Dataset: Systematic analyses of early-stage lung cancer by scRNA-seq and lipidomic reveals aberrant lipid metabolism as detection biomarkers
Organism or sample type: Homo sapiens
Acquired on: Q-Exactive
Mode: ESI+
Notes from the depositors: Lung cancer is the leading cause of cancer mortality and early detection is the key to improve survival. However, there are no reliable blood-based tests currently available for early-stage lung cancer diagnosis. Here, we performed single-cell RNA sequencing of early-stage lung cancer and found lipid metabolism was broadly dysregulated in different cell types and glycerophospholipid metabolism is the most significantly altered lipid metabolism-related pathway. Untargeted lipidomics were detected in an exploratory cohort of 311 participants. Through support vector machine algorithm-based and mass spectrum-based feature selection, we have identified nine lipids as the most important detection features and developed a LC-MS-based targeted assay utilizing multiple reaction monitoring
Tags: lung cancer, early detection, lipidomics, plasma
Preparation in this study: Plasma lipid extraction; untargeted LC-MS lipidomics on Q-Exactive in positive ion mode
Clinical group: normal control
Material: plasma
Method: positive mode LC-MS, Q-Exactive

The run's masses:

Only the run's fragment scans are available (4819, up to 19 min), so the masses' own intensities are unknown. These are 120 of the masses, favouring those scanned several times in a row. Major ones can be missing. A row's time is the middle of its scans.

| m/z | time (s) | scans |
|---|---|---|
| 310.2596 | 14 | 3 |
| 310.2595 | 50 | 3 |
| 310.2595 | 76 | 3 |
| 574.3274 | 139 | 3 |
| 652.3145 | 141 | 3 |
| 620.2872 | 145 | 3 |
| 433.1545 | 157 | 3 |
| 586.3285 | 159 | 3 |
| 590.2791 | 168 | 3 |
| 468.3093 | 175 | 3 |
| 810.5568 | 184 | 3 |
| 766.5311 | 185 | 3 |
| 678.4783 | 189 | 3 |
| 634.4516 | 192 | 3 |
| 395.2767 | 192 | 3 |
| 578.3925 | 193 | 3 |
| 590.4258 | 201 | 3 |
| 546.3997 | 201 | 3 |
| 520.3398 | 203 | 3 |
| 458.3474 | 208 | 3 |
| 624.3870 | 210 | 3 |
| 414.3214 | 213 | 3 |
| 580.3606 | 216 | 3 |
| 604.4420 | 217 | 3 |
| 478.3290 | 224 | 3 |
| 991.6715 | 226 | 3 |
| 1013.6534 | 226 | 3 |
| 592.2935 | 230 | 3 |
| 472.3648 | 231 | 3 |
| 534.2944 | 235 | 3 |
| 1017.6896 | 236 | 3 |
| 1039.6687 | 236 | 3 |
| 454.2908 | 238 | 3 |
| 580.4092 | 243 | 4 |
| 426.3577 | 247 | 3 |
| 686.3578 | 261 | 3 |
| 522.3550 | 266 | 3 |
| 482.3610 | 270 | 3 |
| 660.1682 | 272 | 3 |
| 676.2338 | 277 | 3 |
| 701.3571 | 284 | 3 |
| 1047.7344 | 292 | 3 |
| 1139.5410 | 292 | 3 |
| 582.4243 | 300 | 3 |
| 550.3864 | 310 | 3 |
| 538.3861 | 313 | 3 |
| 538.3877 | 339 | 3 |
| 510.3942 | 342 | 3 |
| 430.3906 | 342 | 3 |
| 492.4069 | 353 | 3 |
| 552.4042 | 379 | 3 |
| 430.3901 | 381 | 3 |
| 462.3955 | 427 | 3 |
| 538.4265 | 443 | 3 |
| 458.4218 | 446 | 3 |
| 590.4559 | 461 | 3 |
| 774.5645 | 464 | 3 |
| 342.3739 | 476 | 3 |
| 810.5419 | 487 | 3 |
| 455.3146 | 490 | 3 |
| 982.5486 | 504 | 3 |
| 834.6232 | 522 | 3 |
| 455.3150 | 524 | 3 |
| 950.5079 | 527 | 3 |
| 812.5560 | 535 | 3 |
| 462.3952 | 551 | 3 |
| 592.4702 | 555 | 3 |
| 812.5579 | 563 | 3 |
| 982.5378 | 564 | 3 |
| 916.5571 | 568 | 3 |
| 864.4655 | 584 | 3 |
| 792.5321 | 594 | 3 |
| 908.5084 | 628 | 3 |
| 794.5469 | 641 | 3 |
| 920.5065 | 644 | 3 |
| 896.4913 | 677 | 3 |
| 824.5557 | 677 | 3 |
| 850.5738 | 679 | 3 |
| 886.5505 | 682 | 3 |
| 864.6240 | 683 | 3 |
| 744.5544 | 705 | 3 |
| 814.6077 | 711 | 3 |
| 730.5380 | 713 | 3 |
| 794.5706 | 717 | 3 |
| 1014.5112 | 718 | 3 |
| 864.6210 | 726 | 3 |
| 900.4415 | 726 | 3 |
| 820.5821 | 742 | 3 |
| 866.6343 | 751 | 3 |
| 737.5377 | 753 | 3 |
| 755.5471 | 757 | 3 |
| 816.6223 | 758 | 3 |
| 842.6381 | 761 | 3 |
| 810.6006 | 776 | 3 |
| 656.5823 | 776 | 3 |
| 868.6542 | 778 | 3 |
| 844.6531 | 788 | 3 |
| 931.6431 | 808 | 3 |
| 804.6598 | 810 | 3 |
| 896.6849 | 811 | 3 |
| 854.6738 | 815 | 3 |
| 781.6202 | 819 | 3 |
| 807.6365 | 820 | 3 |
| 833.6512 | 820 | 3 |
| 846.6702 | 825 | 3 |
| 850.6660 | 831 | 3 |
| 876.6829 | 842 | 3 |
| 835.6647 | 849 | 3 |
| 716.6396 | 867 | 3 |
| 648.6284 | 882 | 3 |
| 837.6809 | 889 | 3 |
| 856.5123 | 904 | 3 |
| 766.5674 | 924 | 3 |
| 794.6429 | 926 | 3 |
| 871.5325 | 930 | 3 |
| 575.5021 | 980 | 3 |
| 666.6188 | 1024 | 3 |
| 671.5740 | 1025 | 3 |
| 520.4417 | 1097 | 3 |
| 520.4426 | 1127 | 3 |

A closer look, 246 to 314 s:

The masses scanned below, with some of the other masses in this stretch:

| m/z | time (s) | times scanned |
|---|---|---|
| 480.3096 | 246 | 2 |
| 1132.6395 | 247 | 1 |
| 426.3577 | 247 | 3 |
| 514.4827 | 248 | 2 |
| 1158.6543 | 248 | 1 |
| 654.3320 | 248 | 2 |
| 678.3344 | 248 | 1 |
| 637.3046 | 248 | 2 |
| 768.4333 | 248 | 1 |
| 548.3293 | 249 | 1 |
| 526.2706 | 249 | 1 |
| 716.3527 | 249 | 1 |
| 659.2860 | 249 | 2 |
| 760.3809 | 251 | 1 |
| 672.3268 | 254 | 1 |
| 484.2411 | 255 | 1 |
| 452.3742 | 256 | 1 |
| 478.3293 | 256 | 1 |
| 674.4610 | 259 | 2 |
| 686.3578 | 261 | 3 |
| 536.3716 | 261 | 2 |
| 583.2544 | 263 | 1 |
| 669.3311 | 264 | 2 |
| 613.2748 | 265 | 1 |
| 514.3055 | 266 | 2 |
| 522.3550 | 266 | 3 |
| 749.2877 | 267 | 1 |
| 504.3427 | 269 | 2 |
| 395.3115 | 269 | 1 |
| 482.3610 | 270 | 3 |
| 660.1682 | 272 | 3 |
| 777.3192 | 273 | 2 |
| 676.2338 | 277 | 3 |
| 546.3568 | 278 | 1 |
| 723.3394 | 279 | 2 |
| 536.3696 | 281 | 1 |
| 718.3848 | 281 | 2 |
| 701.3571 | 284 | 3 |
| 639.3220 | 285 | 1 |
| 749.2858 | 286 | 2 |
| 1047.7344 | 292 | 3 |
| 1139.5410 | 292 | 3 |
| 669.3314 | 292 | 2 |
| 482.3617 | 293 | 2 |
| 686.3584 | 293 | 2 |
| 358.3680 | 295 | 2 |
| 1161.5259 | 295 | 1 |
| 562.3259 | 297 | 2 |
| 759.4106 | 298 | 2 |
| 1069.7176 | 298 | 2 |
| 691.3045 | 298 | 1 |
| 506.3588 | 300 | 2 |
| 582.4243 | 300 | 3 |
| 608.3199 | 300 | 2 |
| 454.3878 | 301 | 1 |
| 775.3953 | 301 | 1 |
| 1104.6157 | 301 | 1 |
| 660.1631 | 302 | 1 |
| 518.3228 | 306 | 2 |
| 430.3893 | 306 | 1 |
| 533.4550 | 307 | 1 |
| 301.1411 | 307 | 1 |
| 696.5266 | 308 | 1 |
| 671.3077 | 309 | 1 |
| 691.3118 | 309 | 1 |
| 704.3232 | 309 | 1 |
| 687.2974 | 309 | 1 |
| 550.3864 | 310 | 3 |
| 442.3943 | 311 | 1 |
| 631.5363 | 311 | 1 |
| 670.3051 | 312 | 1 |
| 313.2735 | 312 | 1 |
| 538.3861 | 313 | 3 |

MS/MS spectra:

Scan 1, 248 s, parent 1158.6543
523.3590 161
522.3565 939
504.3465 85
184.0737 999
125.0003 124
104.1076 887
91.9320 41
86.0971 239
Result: Small ions: 104.1076 C5H14NO+, 86.0971 C5H12N+.

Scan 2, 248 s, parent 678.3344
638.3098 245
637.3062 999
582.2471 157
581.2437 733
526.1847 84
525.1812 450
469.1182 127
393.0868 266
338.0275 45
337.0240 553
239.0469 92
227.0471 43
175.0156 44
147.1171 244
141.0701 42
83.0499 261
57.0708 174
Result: Ion formula probably C35H54NO8P2+. This ion alone may not settle the call.
Peak assignments:
  57.0708 C4H9+
  83.0499 C5H7O+
  141.0701 C11H9+
  147.1171 C11H15+
  175.0156 C6H8O4P+
  227.0471 C10H12O4P+
  393.0868 C15H23O8P2+
  469.1182 C21H27O8P2+
  525.1812 C25H35O8P2+
  581.2437 C29H43O8P2+ (C6H11N lost)
  637.3062 C33H51O8P2+ (C2H3N lost)

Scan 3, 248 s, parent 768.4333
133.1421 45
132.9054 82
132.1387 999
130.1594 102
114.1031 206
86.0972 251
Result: Small ions: 132.1387 C7H18NO+, 130.1594 C8H20N+, 86.0972 C5H12N+.

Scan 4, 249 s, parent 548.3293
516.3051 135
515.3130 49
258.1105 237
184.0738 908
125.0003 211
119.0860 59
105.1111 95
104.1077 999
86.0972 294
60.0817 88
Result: Precursor loses CH4O to 516.3051. Small ions: 119.0860 C9H11+, 104.1077 C5H14NO+, 86.0972 C5H12N+, 60.0817 C3H10N+.

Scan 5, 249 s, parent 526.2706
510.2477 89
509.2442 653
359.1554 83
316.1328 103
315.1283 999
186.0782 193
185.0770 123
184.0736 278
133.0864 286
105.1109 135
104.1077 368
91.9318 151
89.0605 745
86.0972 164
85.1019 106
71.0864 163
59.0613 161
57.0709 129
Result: Small ions: 104.1077 C5H14NO+, 89.0605 C4H9O2+, 86.0972 C5H12N+, 85.1019 C6H13+, 71.0864 C5H11+, 59.0613 C2H7N2+, 57.0709 C4H9+.

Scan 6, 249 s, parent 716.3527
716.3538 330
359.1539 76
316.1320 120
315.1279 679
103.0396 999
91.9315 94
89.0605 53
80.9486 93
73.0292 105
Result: Formula candidates: C34H54NO15+, score 0.09. Small ions: 103.0396 C4H7O3+, 89.0605 C4H9O2+, 73.0292 C3H5O2+.

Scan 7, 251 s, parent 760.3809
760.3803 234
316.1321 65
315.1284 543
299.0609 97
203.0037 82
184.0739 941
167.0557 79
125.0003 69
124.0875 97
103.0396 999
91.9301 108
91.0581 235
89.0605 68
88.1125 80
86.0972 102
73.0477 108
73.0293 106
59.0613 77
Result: Small ions: 103.0396 C4H7O3+, 89.0605 C4H9O2+, 88.1125 C5H14N+, 86.0972 C5H12N+, 73.0293 C3H5O2+, 59.0613 C2H7N2+.

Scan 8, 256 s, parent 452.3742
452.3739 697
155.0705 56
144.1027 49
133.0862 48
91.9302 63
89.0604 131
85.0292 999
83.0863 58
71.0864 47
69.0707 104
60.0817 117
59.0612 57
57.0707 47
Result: Ion formula C27H50NO4+; adduct and structure open. Class: Fatty Acyls.
Peak assignments:
  57.0707 C4H9+
  60.0817 C3H10N+
  69.0707 C5H9+
  71.0864 C5H11+
  83.0863 C6H11+
  85.0292 C4H5O2+
  144.1027 C7H14NO2+
  155.0705 C8H11O3+
  452.3739 precursor

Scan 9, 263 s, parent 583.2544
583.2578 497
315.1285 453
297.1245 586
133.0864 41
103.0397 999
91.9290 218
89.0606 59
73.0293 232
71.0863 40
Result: Small ions: 103.0397 C4H7O3+, 89.0606 C4H9O2+, 73.0293 C3H5O2+.

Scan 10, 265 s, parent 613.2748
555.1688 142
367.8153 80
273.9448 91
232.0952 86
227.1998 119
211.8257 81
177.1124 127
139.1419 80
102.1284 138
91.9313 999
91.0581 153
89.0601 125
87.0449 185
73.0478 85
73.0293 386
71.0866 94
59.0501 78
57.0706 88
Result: Small ions: 102.1284 C6H16N+, 89.0601 C4H9O2+, 87.0449 C4H7O2+, 73.0293 C3H5O2+, 71.0866 C5H11+, 59.0501 C3H7O+, 57.0706 C4H9+.

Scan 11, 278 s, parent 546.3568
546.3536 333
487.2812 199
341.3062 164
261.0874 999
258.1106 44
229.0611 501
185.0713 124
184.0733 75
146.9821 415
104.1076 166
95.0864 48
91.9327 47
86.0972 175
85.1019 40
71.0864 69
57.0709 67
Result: Probably LPC 18:0, C26H54NO7P, as [M+Na]+.
Peak assignments:
  57.0709 C4H9+
  71.0864 C5H11+
  85.1019 C6H13+
  86.0972 C5H12N+
  95.0864 C7H11+
  104.1076 C5H14NO+
  146.9821 C2H5NaO4P+
  229.0611 C8H15NaO4P+
  261.0874 C9H19NaO5P+
  341.3062 C21H41O3+
  487.2812 C23H45NaO7P+ (C3H9N lost)
  546.3536 precursor

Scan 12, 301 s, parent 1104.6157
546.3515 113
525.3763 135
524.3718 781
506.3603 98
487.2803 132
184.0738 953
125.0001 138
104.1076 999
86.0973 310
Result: Small ions: 104.1076 C5H14NO+, 86.0973 C5H12N+.

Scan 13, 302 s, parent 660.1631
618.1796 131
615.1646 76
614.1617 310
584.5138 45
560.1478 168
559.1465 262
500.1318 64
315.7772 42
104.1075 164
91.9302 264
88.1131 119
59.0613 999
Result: Precursor loses CH2O2 to 614.1617. Small ions: 104.1075 C5H14NO+, 88.1131 C5H14N+, 59.0613 C2H7N2+.

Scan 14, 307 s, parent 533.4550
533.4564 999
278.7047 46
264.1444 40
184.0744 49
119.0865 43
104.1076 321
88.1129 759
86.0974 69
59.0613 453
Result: Ion formula C32H62NaO4+; adduct and structure open. This ion alone may not settle the call. Some main peaks are unassigned, so the spectrum may be mixed.

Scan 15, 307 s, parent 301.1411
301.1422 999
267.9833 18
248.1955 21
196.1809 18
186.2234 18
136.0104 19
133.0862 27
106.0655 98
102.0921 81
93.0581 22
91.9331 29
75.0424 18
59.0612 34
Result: Formula candidates: C14H17N6O2+, score 0.16. Small ions: 106.0655 C7H8N+, 59.0612 C2H7N2+.

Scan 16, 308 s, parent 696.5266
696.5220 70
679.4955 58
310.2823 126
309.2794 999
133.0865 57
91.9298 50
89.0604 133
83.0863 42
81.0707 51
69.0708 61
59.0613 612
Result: [M+NH4]+ of C36H70O11; a weak lead is CCCCCCCCC=CCCCCCCCC(=O)OCCOCCOCCOCCOCCOCCOCCOCCOCCO or something close to it. Class: Fatty Acyls.
Peak assignments:
  69.0708 C5H9+
  81.0707 C6H9+
  83.0863 C6H11+
  89.0604 C4H9O2+
  133.0865 C6H13O3+
  309.2794 C20H37O2+
  696.5220 precursor

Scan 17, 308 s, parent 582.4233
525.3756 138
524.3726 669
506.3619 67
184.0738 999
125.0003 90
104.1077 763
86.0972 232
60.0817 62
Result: Small ions: 104.1077 C5H14NO+, 86.0972 C5H12N+, 60.0817 C3H10N+.

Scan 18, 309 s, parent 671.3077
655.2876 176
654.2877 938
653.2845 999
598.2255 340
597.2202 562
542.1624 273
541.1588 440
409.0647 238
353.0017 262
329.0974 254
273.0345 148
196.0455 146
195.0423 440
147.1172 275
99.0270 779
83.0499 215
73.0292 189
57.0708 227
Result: Precursor loses NH3 to 654.2877. Small ions: 147.1172 C11H15+, 73.0292 C3H5O2+, 57.0708 C4H9+.

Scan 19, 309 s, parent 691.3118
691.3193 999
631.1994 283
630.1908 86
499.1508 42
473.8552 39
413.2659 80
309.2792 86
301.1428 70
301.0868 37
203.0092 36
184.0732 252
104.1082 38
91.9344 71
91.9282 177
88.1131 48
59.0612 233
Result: Small ions: 104.1082 C5H14NO+, 88.1131 C5H14N+, 59.0612 C2H7N2+.

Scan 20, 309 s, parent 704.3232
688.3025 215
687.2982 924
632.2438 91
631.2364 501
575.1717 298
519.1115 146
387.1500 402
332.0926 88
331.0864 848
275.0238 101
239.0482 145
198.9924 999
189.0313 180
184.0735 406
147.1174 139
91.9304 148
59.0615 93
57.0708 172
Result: Precursor loses NH3 to 687.2982. Small ions: 147.1174 C11H15+, 59.0615 C2H7N2+, 57.0708 C4H9+.

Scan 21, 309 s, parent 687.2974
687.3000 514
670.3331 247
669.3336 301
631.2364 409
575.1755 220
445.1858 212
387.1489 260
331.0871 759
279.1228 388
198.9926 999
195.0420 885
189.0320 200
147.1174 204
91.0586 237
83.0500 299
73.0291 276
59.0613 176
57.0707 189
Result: Precursor loses C4H8 to 631.2364. Small ions: 147.1174 C11H15+, 73.0291 C3H5O2+, 59.0613 C2H7N2+, 57.0707 C4H9+.

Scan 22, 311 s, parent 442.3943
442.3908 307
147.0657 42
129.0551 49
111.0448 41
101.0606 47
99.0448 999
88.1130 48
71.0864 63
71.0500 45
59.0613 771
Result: Small ions: 71.0864 C5H11+, 59.0613 C2H7N2+.

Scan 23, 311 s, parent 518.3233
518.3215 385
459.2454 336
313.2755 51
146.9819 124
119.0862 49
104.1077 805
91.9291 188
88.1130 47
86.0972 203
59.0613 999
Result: A weak lead: LPC 16:0, C24H50NO7P, [M+Na]+.

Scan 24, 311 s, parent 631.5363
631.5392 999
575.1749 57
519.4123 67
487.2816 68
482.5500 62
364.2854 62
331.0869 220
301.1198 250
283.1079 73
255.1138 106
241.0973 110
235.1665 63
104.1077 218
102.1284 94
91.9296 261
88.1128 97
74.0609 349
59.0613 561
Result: Small ions: 104.1077 C5H14NO+, 102.1284 C6H16N+, 88.1128 C5H14N+, 74.0609 C3H8NO+, 59.0613 C2H7N2+.

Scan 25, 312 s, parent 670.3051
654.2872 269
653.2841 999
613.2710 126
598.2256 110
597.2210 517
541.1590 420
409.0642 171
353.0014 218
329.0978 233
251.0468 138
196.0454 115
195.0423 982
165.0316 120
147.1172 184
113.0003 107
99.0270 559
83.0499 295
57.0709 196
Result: Precursor loses NH3 to 653.2841. Small ions: 147.1172 C11H15+, 57.0709 C4H9+.

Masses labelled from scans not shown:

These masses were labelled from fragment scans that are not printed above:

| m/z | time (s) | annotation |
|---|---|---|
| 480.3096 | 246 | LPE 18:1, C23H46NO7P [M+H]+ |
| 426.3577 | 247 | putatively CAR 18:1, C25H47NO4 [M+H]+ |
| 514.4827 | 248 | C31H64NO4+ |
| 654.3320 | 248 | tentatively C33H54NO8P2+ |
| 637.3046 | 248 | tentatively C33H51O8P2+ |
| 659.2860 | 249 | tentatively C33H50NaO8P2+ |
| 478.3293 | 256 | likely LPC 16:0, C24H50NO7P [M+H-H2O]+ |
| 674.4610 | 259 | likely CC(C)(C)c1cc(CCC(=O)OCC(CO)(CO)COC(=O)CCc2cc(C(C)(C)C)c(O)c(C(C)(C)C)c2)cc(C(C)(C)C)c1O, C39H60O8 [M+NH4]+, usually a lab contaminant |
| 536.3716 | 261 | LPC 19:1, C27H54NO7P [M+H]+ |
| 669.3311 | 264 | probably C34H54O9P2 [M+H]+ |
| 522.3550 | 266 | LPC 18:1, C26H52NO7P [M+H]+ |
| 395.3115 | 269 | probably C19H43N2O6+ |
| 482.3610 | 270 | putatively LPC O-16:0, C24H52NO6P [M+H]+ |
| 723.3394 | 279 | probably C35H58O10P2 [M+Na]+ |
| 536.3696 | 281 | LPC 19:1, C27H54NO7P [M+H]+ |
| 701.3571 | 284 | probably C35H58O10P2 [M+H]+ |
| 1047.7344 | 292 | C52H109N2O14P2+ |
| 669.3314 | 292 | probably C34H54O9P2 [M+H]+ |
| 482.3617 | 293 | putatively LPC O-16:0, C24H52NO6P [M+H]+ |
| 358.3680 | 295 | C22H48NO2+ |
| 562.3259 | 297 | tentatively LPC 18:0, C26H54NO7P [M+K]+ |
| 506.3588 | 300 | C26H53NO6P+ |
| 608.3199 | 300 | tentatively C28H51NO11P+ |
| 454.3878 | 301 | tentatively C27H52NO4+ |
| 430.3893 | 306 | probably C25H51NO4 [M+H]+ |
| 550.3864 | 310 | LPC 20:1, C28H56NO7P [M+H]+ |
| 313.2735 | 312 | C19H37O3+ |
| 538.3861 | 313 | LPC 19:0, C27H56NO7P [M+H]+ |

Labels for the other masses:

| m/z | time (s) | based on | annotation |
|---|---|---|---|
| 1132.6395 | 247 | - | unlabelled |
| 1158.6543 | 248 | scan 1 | unlabelled |
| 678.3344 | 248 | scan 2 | tentatively C35H54NO8P2+ |
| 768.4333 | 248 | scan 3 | unlabelled |
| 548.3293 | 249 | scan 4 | unlabelled |
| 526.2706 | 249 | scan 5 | unlabelled |
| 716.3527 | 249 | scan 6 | unlabelled |
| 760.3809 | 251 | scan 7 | unlabelled |
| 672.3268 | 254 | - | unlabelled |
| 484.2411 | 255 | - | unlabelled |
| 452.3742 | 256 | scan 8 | C27H50NO4+ |
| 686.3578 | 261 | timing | probably [M+NH4]+ of the molecule that gives 669.3311 (C34H54O9P2) |
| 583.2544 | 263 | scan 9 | unlabelled |
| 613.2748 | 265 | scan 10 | unlabelled |
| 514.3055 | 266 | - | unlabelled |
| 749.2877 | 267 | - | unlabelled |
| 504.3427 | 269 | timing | probably [M+Na]+ of the molecule that gives 482.3610 (putatively LPC O-16:0) |
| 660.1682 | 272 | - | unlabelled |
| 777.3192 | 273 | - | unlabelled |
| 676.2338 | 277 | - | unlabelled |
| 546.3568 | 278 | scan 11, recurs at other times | likely LPC 18:0, C26H54NO7P [M+Na]+ (perhaps background, or a peak's tail) |
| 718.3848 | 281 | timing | probably [M+NH4]+ of the molecule that gives 701.3571 (C35H58O10P2) |
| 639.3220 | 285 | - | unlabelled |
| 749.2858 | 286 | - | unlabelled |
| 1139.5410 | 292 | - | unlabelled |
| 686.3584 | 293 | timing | probably [M+NH4]+ of the molecule that gives 669.3314 (C34H54O9P2) |
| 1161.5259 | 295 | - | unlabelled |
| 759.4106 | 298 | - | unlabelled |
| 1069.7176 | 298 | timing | probably [2M+Na]+ of the molecule that gives 562.3259 (tentatively LPC 18:0) |
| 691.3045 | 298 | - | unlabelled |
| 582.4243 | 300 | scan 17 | unlabelled |
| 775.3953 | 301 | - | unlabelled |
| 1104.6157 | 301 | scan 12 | unlabelled |
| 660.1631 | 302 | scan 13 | unlabelled |
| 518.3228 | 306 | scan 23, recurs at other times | tentatively LPC 16:0, C24H50NO7P [M+Na]+ (perhaps background, or a peak's tail) |
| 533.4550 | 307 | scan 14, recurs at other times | probably C32H62NaO4+ (the spectrum may be mixed) (perhaps background, or a peak's tail) |
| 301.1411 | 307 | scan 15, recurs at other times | unlabelled (perhaps background, or a peak's tail) |
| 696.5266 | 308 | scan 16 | tentatively CCCCCCCCC=CCCCCCCCC(=O)OCCOCCOCCOCCOCCOCCOCCOCCOCCO or an isomer, C36H70O11 [M+NH4]+, usually a lab contaminant |
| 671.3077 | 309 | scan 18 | unlabelled |
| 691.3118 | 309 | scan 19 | unlabelled |
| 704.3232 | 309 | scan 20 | unlabelled |
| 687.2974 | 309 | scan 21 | unlabelled |
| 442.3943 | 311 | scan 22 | unlabelled |
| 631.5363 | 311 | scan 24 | unlabelled |
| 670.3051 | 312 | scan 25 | unlabelled |

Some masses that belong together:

- At 264 s, 2 masses probably come from one molecule, C34H54O9P2: 669.3311 [M+H]+ and 686.3578 [M+NH4]+.
- At 270 s, 2 masses probably come from one molecule, putatively LPC O-16:0 (C24H52NO6P): 482.3610 [M+H]+ and 504.3427 [M+Na]+.
- At 284 s, 2 masses probably come from one molecule, C35H58O10P2: 701.3571 [M+H]+ and 718.3848 [M+NH4]+.
- At 292 s, 2 masses probably come from one molecule, C34H54O9P2: 669.3314 [M+H]+ and 686.3584 [M+NH4]+.
- At 297 s, 2 masses probably come from one molecule, tentatively LPC 18:0 (C26H54NO7P): 562.3259 [M+K]+ and 1069.7176 [2M+Na]+.